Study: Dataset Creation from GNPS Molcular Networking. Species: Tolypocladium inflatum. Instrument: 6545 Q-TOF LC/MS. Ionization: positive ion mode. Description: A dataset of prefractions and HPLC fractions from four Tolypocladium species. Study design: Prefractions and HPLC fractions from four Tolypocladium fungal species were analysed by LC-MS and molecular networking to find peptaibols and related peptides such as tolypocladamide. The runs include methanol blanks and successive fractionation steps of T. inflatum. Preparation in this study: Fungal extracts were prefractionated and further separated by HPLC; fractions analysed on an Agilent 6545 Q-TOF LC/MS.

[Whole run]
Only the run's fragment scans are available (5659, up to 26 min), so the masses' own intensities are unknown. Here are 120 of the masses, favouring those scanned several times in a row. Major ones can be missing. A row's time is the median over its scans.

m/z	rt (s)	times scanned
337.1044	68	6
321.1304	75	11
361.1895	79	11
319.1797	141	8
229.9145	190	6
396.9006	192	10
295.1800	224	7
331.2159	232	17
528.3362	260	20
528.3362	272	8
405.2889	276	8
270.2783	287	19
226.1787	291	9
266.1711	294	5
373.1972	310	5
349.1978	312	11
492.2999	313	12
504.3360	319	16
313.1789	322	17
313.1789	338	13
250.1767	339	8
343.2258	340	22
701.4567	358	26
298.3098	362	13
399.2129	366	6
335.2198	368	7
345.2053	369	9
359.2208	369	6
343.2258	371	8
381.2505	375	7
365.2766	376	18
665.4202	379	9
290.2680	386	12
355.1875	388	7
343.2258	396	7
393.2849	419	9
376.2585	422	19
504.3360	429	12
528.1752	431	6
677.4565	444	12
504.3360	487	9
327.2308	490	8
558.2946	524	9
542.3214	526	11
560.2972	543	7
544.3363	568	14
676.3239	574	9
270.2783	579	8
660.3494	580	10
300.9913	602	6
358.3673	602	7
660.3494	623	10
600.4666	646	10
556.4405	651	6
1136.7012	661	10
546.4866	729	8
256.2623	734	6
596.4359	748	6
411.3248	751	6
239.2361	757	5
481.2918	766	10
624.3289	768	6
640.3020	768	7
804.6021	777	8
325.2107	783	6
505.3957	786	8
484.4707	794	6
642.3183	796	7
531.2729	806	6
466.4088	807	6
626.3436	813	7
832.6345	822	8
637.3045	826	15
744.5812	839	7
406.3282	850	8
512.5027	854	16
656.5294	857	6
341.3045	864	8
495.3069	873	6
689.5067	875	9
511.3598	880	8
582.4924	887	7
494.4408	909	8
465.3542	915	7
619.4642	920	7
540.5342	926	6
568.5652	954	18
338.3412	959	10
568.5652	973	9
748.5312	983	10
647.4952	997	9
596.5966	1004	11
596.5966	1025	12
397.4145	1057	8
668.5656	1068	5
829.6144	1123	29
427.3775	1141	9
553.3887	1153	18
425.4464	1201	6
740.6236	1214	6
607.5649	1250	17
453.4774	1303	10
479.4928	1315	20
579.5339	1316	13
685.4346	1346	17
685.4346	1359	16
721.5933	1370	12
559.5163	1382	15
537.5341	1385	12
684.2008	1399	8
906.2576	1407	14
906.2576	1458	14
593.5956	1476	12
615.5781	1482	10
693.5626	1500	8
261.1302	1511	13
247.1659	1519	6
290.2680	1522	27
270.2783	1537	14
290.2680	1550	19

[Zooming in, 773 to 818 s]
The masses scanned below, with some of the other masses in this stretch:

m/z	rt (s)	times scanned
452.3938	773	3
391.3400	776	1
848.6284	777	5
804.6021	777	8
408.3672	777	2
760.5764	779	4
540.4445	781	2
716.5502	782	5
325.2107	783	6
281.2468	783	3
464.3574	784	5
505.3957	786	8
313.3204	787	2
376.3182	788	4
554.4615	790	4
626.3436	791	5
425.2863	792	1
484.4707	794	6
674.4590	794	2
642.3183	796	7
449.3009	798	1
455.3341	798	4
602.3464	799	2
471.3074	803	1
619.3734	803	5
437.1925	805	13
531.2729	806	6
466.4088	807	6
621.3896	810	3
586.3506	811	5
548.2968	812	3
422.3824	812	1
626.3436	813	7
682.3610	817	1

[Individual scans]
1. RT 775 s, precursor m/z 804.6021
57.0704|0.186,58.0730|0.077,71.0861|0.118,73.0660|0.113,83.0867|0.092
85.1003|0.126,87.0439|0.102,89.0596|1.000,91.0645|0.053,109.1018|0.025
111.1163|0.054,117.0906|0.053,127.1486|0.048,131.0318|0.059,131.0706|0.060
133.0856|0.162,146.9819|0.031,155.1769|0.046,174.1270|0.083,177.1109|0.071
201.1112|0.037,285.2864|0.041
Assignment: Assigned ions: 89.0596 C4H9O2+, 57.0704 C4H9+. Likely formula C40H82O14 ([M+NH4]+, ion C40H86NO14+).

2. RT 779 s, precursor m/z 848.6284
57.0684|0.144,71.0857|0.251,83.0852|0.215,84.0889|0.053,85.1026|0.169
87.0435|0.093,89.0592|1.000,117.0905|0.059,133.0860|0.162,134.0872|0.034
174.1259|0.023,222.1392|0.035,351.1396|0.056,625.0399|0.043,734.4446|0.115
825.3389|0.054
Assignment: Likely formula C42H86O15 ([M+NH4]+, ion C42H90NO15+). Likely class: Organooxygen compounds.

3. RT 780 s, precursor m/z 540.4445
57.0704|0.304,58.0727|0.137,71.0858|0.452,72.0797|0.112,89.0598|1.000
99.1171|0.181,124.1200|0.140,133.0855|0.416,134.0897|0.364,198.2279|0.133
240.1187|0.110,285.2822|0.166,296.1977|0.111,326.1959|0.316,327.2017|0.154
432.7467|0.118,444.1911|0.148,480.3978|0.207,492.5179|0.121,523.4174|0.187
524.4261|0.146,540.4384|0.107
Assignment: Likely formula C28H58O8 ([M+NH4]+, ion C28H62NO8+).
Structure candidates for C28H58O8 [M+NH4]+, most likely first:
CCCCCCCCCCCCCCOCCOCCOCCOCCOCCOCCOCCO 45%
CCCCCCCCCCOCCOCCOCCOCCOCCOCCOCCOCCCC 8%
CCCCCCCCOCCOCCOCCOCCOCCOCCOCCOCCCCCC 4%
CCCCCCCOCCOCCOCCOCCOCCOCCOCCOCCCCCCC 4%
other 39%

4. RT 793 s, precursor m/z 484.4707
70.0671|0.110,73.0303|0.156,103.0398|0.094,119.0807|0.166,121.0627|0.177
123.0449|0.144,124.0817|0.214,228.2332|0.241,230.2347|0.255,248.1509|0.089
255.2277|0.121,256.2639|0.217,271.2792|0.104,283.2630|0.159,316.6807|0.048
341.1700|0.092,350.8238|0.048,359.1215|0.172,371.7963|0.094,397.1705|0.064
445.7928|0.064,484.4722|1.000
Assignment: Fragment formulas: 256.2639 C16H34NO+, 228.2332 C14H30NO+. Tentative composition C30H62NO3+.

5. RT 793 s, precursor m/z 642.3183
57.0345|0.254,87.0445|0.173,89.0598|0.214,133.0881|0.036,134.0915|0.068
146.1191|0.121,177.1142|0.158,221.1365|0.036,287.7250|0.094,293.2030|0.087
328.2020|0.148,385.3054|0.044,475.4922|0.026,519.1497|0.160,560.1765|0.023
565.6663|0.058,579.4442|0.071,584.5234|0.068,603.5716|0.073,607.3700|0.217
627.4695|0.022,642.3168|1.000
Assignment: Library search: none. No confident formula. By mass alone: 89.0598 C4H9O2+, 87.0445 C4H7O2+.

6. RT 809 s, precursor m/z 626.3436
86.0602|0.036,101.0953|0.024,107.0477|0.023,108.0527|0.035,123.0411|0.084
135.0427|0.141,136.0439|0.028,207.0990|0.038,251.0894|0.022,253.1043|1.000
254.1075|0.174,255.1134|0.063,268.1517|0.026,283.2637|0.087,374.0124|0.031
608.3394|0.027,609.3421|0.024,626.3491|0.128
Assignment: Tentative composition C37H49NNaO6+. Another ion of the same compound would help confirm this.

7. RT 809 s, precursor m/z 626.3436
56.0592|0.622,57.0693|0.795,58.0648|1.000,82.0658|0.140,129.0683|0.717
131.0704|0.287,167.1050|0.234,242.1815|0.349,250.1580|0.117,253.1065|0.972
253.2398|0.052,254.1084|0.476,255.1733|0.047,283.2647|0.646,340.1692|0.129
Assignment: Tentative composition C37H49NNaO6+. Another ion of the same compound would help confirm this.

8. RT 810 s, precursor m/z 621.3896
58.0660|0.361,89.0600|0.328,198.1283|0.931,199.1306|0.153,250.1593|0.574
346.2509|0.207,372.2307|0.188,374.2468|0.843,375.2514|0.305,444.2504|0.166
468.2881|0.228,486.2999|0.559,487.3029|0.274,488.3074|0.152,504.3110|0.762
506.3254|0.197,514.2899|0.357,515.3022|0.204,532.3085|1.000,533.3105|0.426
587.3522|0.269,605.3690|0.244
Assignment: Tentative composition C37H53N2O6+. This scan alone may not settle the call.

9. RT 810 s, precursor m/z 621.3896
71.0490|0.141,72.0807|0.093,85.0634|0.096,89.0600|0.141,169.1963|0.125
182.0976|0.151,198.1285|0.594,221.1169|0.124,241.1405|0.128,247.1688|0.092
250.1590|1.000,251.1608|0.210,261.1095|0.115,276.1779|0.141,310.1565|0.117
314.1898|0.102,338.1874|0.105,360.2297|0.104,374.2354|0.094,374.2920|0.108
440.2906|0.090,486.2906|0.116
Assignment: Tentative composition C37H53N2O6+. This scan alone may not settle the call.

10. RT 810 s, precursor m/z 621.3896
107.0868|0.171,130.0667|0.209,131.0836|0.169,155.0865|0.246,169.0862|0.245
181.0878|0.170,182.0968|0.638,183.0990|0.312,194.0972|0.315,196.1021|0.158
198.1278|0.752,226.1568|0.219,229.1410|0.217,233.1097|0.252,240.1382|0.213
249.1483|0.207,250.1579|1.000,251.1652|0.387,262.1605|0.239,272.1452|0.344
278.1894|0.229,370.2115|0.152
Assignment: Tentative composition C37H53N2O6+. This scan alone may not settle the call.

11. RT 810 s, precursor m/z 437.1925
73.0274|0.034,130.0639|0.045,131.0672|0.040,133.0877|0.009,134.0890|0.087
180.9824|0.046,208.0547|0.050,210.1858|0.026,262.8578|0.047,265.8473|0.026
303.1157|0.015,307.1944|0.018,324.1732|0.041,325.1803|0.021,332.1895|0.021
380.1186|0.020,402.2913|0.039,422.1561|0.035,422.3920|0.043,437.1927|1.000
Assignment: Tentative composition C24H30NaO6+. This scan alone may not settle the call.

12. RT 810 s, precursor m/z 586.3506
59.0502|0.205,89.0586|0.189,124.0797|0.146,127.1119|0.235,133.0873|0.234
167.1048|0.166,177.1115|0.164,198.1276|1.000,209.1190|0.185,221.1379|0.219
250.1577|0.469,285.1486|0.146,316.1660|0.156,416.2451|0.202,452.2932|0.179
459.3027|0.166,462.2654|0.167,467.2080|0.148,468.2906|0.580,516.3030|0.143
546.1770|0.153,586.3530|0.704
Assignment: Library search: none. No confident formula. By mass alone: 127.1119 C8H15O+.

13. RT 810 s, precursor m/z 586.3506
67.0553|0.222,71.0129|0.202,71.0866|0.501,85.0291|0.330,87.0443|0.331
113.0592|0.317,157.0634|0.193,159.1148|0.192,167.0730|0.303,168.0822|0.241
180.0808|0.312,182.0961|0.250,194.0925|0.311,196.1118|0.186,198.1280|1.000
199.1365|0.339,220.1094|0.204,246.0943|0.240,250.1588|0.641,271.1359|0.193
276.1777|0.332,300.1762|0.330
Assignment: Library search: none. No confident formula. By mass alone: 87.0443 C4H7O2+, 85.0291 C4H5O2+, 71.0129 C3H3O2+.

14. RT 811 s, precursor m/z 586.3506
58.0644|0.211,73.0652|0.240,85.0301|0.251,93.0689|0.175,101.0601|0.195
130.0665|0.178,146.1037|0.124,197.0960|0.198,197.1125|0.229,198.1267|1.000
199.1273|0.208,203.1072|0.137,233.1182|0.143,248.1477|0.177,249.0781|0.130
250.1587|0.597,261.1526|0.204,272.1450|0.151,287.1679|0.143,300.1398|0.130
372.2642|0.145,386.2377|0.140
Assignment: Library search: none. No confident formula. By mass alone: 101.0601 C5H9O2+, 73.0652 C4H9O+.

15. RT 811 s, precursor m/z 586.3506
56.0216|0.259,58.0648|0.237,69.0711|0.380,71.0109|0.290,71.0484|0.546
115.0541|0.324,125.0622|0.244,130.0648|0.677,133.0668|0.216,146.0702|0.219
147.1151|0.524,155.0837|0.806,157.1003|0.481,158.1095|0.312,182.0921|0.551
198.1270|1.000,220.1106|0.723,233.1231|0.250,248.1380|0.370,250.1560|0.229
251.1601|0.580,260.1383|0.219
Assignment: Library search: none. No confident formula. By mass alone: 130.0648 C9H8N+, 115.0541 C9H7+, 58.0648 C3H8N+.

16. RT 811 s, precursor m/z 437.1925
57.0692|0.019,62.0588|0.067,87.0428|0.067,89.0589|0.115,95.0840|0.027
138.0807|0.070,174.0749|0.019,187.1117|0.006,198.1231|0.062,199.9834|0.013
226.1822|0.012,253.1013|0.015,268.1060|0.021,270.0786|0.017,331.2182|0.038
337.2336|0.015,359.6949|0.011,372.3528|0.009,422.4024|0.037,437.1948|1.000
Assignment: Tentative composition C24H30NaO6+. This scan alone may not settle the call.

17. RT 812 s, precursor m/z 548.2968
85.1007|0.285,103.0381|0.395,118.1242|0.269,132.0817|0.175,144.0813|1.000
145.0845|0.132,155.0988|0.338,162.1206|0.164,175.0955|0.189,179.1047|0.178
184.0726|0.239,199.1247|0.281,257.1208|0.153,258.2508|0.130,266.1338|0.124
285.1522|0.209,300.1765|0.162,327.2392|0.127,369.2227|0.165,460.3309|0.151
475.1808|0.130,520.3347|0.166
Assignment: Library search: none. No confident formula. By mass alone: 144.0813 C10H10N+, 85.1007 C6H13+.

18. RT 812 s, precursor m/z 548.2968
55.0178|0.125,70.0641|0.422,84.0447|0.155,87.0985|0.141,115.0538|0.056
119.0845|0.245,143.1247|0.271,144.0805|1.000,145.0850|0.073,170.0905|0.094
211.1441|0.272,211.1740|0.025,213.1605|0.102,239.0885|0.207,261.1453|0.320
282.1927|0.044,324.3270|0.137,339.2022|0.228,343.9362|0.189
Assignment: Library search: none. No confident formula. By mass alone: 144.0805 C10H10N+, 115.0538 C9H7+, 84.0447 C4H6NO+, 55.0178 C3H3O+.

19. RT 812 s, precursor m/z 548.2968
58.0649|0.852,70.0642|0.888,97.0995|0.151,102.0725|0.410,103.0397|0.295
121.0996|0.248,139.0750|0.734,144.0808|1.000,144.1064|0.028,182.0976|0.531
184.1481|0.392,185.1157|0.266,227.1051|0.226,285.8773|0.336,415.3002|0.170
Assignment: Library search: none. No confident formula. By mass alone: 144.0808 C10H10N+, 103.0397 C4H7O3+, 58.0649 C3H8N+.

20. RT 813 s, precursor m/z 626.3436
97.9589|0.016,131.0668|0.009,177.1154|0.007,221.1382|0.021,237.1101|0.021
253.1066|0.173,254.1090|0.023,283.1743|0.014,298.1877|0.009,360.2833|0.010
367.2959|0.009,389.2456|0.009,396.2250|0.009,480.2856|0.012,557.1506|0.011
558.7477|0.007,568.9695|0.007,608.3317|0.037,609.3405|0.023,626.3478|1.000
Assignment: Tentative composition C37H49NNaO6+. Another ion of the same compound would help confirm this.

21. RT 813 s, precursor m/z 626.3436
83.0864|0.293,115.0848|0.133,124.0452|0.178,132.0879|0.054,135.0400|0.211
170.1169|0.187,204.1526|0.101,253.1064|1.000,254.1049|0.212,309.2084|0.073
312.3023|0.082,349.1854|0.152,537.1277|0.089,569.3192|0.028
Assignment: Tentative composition C37H49NNaO6+. Another ion of the same compound would help confirm this.

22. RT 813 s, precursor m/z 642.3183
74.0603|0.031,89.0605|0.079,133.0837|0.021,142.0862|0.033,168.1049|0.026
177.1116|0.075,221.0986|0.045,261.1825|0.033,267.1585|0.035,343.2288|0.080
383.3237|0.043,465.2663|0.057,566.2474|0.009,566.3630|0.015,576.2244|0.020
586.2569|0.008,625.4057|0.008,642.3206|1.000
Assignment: Tentative composition C37H49KNO6+. Another ion of the same compound would help confirm this.

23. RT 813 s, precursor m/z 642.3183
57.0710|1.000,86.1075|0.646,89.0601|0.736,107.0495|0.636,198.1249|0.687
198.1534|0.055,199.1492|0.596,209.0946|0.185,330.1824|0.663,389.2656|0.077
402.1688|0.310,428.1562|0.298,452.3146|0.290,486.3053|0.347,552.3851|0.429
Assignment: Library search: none. No confident formula. By mass alone: 107.0495 C7H7O+, 89.0601 C4H9O2+.

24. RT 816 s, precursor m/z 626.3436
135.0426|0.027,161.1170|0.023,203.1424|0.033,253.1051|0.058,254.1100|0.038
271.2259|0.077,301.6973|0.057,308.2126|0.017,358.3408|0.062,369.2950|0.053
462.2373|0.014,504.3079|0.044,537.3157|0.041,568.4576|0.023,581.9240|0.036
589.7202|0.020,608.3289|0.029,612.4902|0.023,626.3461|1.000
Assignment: Tentative composition C37H49NNaO6+. Another ion of the same compound would help confirm this.

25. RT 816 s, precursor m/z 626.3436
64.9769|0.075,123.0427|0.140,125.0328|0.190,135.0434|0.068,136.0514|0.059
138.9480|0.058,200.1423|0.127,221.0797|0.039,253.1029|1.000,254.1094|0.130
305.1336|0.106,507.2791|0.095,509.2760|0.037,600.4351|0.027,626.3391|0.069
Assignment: Tentative composition C37H49NNaO6+. Another ion of the same compound would help confirm this.

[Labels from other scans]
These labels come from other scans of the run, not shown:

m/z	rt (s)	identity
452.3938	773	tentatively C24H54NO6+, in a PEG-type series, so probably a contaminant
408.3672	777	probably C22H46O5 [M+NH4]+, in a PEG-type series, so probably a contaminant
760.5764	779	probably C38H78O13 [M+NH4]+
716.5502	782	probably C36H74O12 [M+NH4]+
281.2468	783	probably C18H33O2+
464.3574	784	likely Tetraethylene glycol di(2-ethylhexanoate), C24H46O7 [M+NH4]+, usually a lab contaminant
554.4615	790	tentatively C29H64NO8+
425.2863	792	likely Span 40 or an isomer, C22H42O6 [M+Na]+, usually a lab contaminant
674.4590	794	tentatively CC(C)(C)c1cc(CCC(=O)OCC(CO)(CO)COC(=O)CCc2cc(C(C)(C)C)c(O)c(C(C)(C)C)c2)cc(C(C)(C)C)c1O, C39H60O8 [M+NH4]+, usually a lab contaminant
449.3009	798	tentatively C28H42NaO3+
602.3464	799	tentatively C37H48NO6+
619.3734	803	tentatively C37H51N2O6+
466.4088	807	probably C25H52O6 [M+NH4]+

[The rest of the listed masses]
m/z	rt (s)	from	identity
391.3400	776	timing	probably [M+H]+ of the molecule that gives 408.3672 (C22H46O5), in a PEG-type series, so probably a contaminant
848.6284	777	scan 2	probably C42H86O15 [M+NH4]+
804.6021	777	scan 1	probably C40H82O14 [M+NH4]+
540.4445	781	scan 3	probably C28H58O8 [M+NH4]+, in a PEG-type series, so probably a contaminant
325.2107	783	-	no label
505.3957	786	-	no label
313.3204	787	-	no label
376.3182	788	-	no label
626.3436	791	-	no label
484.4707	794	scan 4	tentatively C30H62NO3+
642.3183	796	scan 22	tentatively C37H49KNO6+
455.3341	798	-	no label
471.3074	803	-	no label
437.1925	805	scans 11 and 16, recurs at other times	tentatively C24H30NaO6+ (perhaps background, or a peak's tail)
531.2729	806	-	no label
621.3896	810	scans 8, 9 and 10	tentatively C37H53N2O6+
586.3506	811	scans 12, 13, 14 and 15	no label
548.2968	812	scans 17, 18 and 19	no label
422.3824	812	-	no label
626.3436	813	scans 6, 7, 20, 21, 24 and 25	tentatively C37H49NNaO6+
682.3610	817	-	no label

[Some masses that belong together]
- At 777 s, 2 masses probably come from one molecule, C22H46O5, in a PEG-type series, so probably a contaminant: 408.3672 [M+NH4]+ and 391.3400 [M+H]+.